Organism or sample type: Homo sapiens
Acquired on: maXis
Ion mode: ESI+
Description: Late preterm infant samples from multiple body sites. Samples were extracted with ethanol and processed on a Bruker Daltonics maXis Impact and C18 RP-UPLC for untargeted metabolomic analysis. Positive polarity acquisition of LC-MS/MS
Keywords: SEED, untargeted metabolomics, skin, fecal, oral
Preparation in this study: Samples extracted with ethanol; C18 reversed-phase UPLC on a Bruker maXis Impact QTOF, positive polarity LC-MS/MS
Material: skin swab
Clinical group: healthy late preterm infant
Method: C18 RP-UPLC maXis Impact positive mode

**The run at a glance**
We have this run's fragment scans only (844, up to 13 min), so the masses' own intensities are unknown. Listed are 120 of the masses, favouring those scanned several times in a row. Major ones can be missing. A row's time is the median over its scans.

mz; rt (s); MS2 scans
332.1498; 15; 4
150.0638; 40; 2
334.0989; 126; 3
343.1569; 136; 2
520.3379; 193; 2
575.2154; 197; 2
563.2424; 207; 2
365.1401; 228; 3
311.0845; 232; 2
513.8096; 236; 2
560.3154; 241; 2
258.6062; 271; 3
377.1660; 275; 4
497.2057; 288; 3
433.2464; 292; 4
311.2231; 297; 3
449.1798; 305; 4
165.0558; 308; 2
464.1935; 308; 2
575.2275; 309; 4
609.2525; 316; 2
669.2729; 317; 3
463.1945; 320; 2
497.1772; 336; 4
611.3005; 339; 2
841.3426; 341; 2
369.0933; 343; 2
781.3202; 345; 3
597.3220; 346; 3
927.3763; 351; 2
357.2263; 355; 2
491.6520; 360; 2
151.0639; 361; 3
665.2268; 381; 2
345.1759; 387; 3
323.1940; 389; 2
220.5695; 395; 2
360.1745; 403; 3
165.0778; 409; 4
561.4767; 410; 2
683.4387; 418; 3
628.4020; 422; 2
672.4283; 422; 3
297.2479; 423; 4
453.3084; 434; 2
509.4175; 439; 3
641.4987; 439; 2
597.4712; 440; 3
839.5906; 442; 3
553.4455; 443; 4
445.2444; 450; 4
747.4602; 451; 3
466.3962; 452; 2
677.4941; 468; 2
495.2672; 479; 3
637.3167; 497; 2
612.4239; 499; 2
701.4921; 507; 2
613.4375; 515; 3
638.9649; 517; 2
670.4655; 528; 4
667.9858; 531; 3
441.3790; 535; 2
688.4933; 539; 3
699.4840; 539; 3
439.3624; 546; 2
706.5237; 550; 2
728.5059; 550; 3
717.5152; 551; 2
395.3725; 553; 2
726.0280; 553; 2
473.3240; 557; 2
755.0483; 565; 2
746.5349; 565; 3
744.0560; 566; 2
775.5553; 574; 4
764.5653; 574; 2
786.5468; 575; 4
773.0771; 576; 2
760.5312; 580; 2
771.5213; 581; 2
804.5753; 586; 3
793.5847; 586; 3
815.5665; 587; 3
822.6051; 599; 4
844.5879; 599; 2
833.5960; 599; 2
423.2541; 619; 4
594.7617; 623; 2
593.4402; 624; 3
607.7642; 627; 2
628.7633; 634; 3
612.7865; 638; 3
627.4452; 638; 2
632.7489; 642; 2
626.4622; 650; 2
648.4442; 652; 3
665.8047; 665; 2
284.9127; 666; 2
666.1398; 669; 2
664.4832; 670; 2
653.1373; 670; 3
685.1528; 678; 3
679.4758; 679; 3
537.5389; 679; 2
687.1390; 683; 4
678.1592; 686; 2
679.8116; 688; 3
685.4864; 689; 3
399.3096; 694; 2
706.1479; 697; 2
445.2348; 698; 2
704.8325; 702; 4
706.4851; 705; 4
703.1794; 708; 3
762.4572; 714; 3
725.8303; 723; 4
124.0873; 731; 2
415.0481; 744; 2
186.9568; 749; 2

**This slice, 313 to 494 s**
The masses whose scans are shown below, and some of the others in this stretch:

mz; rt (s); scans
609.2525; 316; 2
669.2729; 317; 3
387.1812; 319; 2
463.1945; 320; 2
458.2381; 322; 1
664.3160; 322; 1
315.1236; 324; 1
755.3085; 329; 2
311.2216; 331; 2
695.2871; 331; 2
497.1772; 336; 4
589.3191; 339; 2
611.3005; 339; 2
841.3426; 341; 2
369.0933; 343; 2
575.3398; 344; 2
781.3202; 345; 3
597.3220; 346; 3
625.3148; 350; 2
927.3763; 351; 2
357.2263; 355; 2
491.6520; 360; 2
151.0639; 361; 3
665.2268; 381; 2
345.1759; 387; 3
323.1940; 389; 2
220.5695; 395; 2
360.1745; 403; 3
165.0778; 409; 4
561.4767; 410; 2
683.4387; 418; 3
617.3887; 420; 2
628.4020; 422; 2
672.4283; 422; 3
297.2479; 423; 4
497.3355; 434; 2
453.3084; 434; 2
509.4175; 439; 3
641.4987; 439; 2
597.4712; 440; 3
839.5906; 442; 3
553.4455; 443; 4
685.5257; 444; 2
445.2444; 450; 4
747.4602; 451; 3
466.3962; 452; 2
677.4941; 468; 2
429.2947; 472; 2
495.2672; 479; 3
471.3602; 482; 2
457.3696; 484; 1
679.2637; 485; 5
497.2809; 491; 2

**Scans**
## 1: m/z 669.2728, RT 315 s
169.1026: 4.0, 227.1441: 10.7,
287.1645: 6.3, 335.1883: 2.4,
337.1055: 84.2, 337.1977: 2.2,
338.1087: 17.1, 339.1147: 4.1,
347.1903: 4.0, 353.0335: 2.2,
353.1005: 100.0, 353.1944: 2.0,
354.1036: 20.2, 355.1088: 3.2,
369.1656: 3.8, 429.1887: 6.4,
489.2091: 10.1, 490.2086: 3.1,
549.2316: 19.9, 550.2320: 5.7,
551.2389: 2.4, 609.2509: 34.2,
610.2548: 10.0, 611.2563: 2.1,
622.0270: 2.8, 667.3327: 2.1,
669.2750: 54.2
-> Tentative composition C30H46NaO15+. Estimated probability 0.69.
Peaks: 227.1441: C16H19O+; 429.1887: C22H30NaO7+; 489.2091: C24H34NaO9+; 609.2509: C28H42NaO13+ (C2H4O2 lost); 669.2750: C30H46NaO15+ precursor

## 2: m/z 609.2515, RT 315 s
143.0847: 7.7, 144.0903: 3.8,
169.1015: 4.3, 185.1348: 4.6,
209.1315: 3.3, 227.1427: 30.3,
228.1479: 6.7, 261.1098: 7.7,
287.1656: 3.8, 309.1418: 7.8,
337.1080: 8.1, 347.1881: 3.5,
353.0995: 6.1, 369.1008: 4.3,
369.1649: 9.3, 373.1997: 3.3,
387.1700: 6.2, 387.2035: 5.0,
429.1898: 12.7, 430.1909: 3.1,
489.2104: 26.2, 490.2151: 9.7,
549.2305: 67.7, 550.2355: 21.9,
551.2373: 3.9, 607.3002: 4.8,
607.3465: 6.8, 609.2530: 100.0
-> Likely formula C28H42O13 ([M+Na]+, ion C28H42NaO13+). This scan alone may not settle the call. Estimated probability 0.90.
Peaks: 169.1015: C13H13+; 185.1348: C14H17+; 337.1080: C11H22NaO10+; 347.1881: C20H27O5+; 369.1649: C20H26NaO5+; 387.1700: C18H27O9+; 429.1898: C22H30NaO7+; 549.2305: C26H38NaO11+ (C2H4O2 lost); 609.2530: C28H42NaO13+ precursor

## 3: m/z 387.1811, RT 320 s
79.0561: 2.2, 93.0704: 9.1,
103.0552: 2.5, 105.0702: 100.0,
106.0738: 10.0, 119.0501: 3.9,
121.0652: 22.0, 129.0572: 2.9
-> Tentatively Cc1ccc(C2OC3COC(c4ccc(C)cc4)OC3C(C(O)CO)O2)cc1 (C22H26O6, [M+H]+). Estimated probability 0.51.
Peaks: 93.0704: C7H9+; 105.0702: C8H9+; 121.0652: C8H9O+
Candidates for C22H26O6 [M+H]+, with the chance of each: Cc1ccc(C2OC3COC(c4ccc(C)cc4)OC3C(C(O)CO)O2)cc1 (51%); Cc1ccc(C2OCC(C3OC(c4ccc(C)cc4)OC3C(O)CO)O2)cc1 (5%); Cc1ccc(C2OCC(C(O)C(O)C3COC(c4ccc(C)cc4)O3)O2)cc1 (4%); none of these (40%)

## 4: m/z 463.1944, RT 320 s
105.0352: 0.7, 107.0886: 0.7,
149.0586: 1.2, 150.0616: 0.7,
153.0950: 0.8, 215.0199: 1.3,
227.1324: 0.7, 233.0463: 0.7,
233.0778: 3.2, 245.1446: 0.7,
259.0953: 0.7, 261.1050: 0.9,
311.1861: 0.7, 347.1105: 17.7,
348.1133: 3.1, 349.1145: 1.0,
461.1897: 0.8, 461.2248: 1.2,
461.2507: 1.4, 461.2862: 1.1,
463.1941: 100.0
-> Likely formula C22H32O9 ([M+Na]+, ion C22H32NaO9+). Estimated probability 0.85.
Peaks: 215.0199: C8H7O7+; 233.0778: C11H14NaO4+; 347.1105: C16H20NaO7+; 463.1941: C22H32NaO9+ precursor

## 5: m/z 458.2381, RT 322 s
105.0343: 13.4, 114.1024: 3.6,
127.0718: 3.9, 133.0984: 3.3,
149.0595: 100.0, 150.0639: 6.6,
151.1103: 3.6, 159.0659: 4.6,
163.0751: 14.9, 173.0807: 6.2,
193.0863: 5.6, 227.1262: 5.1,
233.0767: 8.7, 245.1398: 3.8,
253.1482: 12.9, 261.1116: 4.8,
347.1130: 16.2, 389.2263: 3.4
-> Elutes with scan 4, and the two masses fit one molecule, C22H32O9, as [M+Na]+ there and [M+NH4]+ here. So this ion is probably C22H36NO9+.
Peaks: 105.0343: C7H5O+; 149.0595: C9H9O2+; 159.0659: C7H11O4+; 163.0751: C10H11O2+; 173.0807: C8H13O4+; 193.0863: C11H13O3+; 227.1262: C12H19O4+

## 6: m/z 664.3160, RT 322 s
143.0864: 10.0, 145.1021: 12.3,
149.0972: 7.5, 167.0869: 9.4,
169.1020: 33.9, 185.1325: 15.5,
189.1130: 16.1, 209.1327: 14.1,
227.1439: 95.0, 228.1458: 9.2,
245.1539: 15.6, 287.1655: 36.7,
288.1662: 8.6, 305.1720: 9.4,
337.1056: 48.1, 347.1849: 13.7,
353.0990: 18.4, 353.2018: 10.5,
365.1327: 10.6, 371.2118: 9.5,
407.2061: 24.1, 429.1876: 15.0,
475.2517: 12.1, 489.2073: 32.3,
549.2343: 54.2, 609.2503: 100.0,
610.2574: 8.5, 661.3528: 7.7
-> Tentative composition C30H50NO15+. Another ion of the same compound would help confirm this. Estimated probability 0.69.
Peaks: 143.0864: C11H11+; 145.1021: C11H13+; 149.0972: C10H13O+; 167.0869: C13H11+; 169.1020: C13H13+; 185.1325: C14H17+; 189.1130: C9H17O4+; 209.1327: C16H17+; 227.1439: C16H19O+; 245.1539: C16H21O2+; 287.1655: C18H23O3+; 305.1720: C18H25O4+; 347.1849: C20H27O5+; 407.2061: C22H31O7+; 475.2517: C23H39O10+; 549.2343: C28H37O11+

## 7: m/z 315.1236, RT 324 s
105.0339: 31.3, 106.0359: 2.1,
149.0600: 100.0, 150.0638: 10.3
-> Tentatively Diethylene glycol dibenzoate, O=C(OCCOCCOC(=O)c1ccccc1)c1ccccc1 (C18H18O5, [M+H]+). Estimated probability 0.56.
Peaks: 105.0339: C7H5O+; 149.0600: C9H9O2+
Candidates for C18H18O5 [M+H]+, with the chance of each: Diethylene glycol dibenzoate, O=C(OCCOCCOC(=O)c1ccccc1)c1ccccc1 (56%); none of these (44%)

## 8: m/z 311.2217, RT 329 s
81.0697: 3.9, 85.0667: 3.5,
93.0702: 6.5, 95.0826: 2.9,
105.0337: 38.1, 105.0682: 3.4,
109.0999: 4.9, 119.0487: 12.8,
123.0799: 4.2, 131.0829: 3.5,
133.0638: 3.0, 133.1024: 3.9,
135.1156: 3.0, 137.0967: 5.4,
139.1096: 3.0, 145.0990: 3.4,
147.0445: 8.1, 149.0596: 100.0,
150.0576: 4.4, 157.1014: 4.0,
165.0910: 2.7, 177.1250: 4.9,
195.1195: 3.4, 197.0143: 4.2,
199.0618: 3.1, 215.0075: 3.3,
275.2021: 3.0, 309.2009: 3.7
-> Composition C18H31O4+; not identified further. This scan alone may not settle the call. Estimated probability 0.93.
Peaks: 93.0702: C7H9+; 105.0337: C7H5O+; 109.0999: C8H13+; 119.0487: C8H7O+; 123.0799: C8H11O+; 137.0967: C9H13O+; 147.0445: C9H7O2+; 149.0596: C9H9O2+

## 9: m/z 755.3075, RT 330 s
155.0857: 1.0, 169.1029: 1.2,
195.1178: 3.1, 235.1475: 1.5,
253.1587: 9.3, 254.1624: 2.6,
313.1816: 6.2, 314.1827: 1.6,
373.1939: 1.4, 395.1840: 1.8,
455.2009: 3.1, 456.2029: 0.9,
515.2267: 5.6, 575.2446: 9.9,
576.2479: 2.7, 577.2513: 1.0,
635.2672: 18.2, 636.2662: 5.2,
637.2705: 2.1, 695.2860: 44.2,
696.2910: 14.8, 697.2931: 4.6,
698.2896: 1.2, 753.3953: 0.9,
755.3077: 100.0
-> Mass differences fit C2H4O2 to 695.2860, C6H12O6 to 575.2446. Tentative formulas, best first: C31H51N2O19+ 0.09. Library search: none. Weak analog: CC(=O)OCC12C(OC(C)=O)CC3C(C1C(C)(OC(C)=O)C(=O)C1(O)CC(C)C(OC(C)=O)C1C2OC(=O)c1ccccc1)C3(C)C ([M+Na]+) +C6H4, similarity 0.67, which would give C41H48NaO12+.

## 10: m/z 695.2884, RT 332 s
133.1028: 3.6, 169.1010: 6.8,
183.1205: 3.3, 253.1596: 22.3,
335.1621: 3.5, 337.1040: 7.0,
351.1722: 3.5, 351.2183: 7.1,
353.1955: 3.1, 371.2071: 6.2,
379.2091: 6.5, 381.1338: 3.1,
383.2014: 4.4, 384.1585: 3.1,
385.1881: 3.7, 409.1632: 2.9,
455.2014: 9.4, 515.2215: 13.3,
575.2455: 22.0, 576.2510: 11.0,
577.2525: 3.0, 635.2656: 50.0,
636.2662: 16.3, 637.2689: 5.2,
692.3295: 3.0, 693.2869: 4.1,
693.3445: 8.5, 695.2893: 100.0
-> Tentative composition C32H48NaO15+. Estimated probability 0.58.
Peaks: 133.1028: C10H13+; 383.2014: C18H32NaO7+; 409.1632: C22H26NaO6+; 455.2014: C24H32NaO7+; 515.2215: C26H36NaO9+; 635.2656: C30H44NaO13+ (C2H4O2 lost); 695.2893: C32H48NaO15+ precursor

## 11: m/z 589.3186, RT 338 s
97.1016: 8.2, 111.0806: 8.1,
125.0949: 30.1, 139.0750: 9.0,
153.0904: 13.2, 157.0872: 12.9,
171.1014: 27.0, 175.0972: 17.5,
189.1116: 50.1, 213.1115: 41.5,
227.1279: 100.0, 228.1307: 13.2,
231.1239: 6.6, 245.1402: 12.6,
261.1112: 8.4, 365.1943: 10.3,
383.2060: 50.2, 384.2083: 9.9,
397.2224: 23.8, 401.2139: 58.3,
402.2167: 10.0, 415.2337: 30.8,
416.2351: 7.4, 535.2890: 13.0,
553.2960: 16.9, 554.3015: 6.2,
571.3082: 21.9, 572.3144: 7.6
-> Tentative composition C29H49O12+.
Peaks: 97.1016: C7H13+; 111.0806: C7H11O+; 125.0949: C8H13O+; 139.0750: C8H11O2+; 153.0904: C9H13O2+; 157.0872: C8H13O3+; 171.1014: C9H15O3+; 175.0972: C8H15O4+; 189.1116: C9H17O4+; 213.1115: C11H17O4+; 227.1279: C12H19O4+; 231.1239: C11H19O5+; 245.1402: C12H21O5+; 261.1112: C15H17O4+; 365.1943: C20H29O6+; 383.2060: C20H31O7+; 397.2224: C21H33O7+; 401.2139: C20H33O8+; 415.2337: C21H35O8+; 535.2890: C29H43O9+ (3 H2O lost); 553.2960: C29H45O10+ (2 H2O lost); 571.3082: C29H47O11+ (H2O lost)

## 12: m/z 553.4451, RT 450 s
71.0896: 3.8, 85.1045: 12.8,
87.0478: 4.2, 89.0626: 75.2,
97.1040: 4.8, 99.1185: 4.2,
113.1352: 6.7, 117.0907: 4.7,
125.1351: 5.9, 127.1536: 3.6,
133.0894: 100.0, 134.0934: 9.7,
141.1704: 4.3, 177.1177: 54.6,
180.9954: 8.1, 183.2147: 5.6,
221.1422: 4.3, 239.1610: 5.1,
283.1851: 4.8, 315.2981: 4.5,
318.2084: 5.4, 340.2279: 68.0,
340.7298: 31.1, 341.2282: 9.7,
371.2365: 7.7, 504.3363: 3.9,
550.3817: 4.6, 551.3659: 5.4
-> Tentative composition C28H61N2O8+. Another ion of the same compound would help confirm this. Much of the strong signal is not assigned to this ion.

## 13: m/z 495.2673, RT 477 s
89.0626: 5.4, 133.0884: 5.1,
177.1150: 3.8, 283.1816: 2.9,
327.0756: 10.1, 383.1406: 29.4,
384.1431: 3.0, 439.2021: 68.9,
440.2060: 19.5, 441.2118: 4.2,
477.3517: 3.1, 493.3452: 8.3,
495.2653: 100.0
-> Tentatively tris(4-tert-butylphenyl) phosphate, CC(C)(C)c1ccc(OP(=O)(Oc2ccc(C(C)(C)C)cc2)Oc2ccc(C(C)(C)C)cc2)cc1 (C30H39O4P, [M+H]+). Estimated probability 0.64. Class: Organic phosphoric acids and derivatives.
Peaks: 327.0756: C18H16O4P+; 383.1406: C22H24O4P+; 439.2021: C26H32O4P+ (C4H8 lost); 495.2653: C30H40O4P+ precursor
Candidates for C30H39O4P [M+H]+, with the chance of each: tris(4-tert-butylphenyl) phosphate, CC(C)(C)c1ccc(OP(=O)(Oc2ccc(C(C)(C)C)cc2)Oc2ccc(C(C)(C)C)cc2)cc1 (64%); Tris(tert-butylphenyl) phosphate, CC(C)(C)c1ccccc1OP(=O)(Oc1ccccc1C(C)(C)C)Oc1ccccc1C(C)(C)C (4%); tris(3-tert-butylphenyl) phosphate, CC(C)(C)c1cccc(OP(=O)(Oc2cccc(C(C)(C)C)c2)Oc2cccc(C(C)(C)C)c2)c1 (3%); none of these (29%)

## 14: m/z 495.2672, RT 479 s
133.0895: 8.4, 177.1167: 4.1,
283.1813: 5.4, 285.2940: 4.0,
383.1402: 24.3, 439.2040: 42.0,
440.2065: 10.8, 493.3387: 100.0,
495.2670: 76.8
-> Composition C30H40O4P+; not identified further. This scan alone may not settle the call.

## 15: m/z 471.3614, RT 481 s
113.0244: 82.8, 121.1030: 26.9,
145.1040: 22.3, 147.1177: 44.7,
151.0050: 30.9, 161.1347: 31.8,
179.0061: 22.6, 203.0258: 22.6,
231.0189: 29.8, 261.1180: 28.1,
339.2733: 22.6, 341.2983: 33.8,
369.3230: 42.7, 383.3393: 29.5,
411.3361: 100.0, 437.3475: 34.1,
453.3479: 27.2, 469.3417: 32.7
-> Tentative composition C29H47N2O3+. This scan alone may not settle the call. Estimated probability 0.76.
Peaks: 113.0244: C5H5O3+; 121.1030: C9H13+; 147.1177: C11H15+; 161.1347: C12H17+; 341.2983: C23H37N2+; 411.3361: C27H43N2O+ (C2H4O2 lost); 453.3479: C29H45N2O2+ (H2O lost)

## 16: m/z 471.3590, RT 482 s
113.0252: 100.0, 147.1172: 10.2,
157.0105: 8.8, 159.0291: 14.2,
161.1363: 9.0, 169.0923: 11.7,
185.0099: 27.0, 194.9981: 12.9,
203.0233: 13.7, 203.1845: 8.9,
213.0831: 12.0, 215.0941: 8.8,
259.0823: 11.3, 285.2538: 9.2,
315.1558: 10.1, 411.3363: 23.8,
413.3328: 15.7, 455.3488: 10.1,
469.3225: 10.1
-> Mass differences fit C2H4O2 to 411.3363. Low-mass fragments fit 113.0252 C5H5O3+. No confident formula. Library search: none.

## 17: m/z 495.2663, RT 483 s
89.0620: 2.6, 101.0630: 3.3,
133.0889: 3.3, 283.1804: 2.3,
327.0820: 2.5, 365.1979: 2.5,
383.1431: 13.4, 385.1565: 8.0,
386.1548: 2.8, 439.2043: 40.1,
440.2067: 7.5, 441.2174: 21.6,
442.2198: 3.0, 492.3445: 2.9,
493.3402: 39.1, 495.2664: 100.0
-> Likely formula C30H39O4P ([M+H]+, ion C30H40O4P+). This scan alone may not settle the call. Estimated probability 0.78.
Peaks: 327.0820: C18H16O4P+; 383.1431: C22H24O4P+; 385.1565: C22H26O4P+; 439.2043: C26H32O4P+ (C4H8 lost); 441.2174: C26H34O4P+ (C4H6 lost); 495.2664: C30H40O4P+ precursor
Candidates for C30H39O4P [M+H]+, with the chance of each: tris(4-tert-butylphenyl) phosphate, CC(C)(C)c1ccc(OP(=O)(Oc2ccc(C(C)(C)C)cc2)Oc2ccc(C(C)(C)C)cc2)cc1 (33%); tris[4-(2-methylpropyl)phenyl] phosphate, CC(C)Cc1ccc(OP(=O)(Oc2ccc(CC(C)C)cc2)Oc2ccc(CC(C)C)cc2)cc1 (10%); none of these (57%)

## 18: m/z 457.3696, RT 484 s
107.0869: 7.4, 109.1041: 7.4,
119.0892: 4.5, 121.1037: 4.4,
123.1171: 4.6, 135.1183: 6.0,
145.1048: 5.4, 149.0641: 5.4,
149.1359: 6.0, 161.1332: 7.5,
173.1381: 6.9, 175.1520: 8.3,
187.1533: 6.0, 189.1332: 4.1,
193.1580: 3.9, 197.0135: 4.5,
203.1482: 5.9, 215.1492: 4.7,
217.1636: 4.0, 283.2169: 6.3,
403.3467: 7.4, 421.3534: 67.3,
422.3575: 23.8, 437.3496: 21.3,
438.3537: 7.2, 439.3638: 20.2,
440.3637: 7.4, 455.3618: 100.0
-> Low-mass fragments fit 135.1183 C10H15+, 107.0869 C8H11+. No confident formula. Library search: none.

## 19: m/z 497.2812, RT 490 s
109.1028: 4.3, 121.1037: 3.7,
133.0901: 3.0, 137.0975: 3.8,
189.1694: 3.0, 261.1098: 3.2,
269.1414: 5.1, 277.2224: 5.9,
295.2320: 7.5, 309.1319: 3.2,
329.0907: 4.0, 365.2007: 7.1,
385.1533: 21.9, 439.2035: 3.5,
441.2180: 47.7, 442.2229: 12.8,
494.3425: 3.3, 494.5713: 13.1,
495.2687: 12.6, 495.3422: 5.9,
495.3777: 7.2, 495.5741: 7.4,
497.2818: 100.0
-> Tentatively bis(2,4-ditert-butylphenyl) hydrogen phosphate, CC(C)(C)c1ccc(OP(=O)(O)Oc2ccc(C(C)(C)C)cc2C(C)(C)C)c(C(C)(C)C)c1 (C28H43O4P, [M+Na]+). Estimated probability 0.54. Class: Organic phosphoric acids and derivatives. Another ion of the same compound would help confirm this.
Peaks: 109.1028: C8H13+; 137.0975: C9H13O+; 329.0907: C16H19NaO4P+; 385.1533: C20H27NaO4P+; 439.2035: C24H33NaO4P+ (C4H10 lost); 441.2180: C24H35NaO4P+ (C4H8 lost); 497.2818: C28H43NaO4P+ precursor

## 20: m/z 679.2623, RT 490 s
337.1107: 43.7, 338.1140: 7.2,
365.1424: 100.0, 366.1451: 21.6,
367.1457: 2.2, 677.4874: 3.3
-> Tentative formulas, best first: C33H43O15+ 0.28. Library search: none.

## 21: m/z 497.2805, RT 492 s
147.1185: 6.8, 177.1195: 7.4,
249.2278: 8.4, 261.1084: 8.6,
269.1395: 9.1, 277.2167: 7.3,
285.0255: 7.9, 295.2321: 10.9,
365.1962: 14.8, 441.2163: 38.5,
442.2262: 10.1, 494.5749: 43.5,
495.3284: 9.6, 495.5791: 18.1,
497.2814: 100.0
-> Likely formula C24H40N4O5S ([M+H]+, ion C24H41N4O5S+). This scan alone may not settle the call. Estimated probability 0.74.
Peaks: 147.1185: C11H15+; 249.2278: C11H29N4O2+; 261.1084: C14H17N2OS+; 277.2167: C18H29O2+; 295.2321: C12H31N4O4+; 365.1962: C21H25N4O2+; 441.2163: C20H33N4O5S+ (C4H8 lost); 497.2814: C24H41N4O5S+ precursor
Candidates for C24H40N4O5S [M+H]+, with the chance of each: Cc1c(C)c(S(=O)(=O)NC(N)=NCCCC(N)C(=O)OC(C)(C)C)c(C)c2c1OC(C)(C)CC2 (35%); Cc1c(C)c(S(=O)(=O)NC(N)=NCCCCNC(=O)OC(C)(C)C)c(C)c2c1OC(C)(C)CC2 (4%); none of these (61%)

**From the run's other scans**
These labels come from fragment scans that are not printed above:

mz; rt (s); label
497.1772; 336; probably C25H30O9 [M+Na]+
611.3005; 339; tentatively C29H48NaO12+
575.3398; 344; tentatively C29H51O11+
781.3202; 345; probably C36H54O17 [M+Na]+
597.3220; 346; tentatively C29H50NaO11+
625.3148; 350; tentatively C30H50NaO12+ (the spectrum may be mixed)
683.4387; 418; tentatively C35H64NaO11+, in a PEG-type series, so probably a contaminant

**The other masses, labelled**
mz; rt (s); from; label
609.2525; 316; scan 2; probably C28H42O13 [M+Na]+
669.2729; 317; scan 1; tentatively C30H46NaO15+
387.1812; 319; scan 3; tentatively Cc1ccc(C2OC3COC(c4ccc(C)cc4)OC3C(C(O)CO)O2)cc1, C22H26O6 [M+H]+
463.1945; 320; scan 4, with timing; probably [M+Na]+ of the molecule that gives 458.2381 (C22H32O9)
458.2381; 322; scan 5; probably C22H32O9 [M+NH4]+
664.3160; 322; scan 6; tentatively C30H50NO15+
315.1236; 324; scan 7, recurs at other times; tentatively Diethylene glycol dibenzoate, C18H18O5 [M+H]+, usually a lab contaminant (perhaps background, or a peak's tail)
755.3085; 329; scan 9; unlabelled
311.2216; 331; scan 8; probably C18H31O4+
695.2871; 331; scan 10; tentatively C32H48NaO15+
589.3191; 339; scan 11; tentatively C29H49O12+
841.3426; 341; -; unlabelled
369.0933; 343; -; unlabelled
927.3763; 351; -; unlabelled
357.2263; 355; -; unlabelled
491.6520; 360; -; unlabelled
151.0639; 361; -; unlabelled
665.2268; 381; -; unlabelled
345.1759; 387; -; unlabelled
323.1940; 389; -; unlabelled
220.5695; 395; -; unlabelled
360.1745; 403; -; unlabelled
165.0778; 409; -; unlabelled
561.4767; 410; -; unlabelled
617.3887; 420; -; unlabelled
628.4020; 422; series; likely a PEG-type polymer or detergent, one of a series with steps of C2H4O
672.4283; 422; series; likely a PEG-type polymer or detergent, one of a series with steps of C2H4O
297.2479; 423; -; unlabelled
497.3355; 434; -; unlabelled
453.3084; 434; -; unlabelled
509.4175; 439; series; likely a PEG-type polymer or detergent, one of a series with steps of C2H4O
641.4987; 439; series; likely a PEG-type polymer or detergent, one of a series with steps of C2H4O
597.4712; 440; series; likely a PEG-type polymer or detergent, one of a series with steps of C2H4O
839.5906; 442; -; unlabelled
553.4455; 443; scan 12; tentatively C28H61N2O8+ (the spectrum may be mixed)
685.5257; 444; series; likely a PEG-type polymer or detergent, one of a series with steps of C2H4O
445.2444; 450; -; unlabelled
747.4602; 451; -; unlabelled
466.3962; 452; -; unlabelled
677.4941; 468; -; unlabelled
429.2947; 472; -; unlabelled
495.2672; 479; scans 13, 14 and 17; tentatively tris(4-tert-butylphenyl) phosphate, C30H39O4P [M+H]+, usually a lab contaminant
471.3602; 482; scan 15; tentatively C29H47N2O3+
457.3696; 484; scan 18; unlabelled
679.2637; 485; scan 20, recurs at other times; unlabelled (perhaps background, or a peak's tail)
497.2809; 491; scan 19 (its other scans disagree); tentatively bis(2,4-ditert-butylphenyl) hydrogen phosphate, C28H43O4P [M+Na]+, usually a lab contaminant

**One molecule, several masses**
- At 322 s, 2 masses probably come from one molecule, C22H32O9: 458.2381 [M+NH4]+ and 463.1945 [M+Na]+.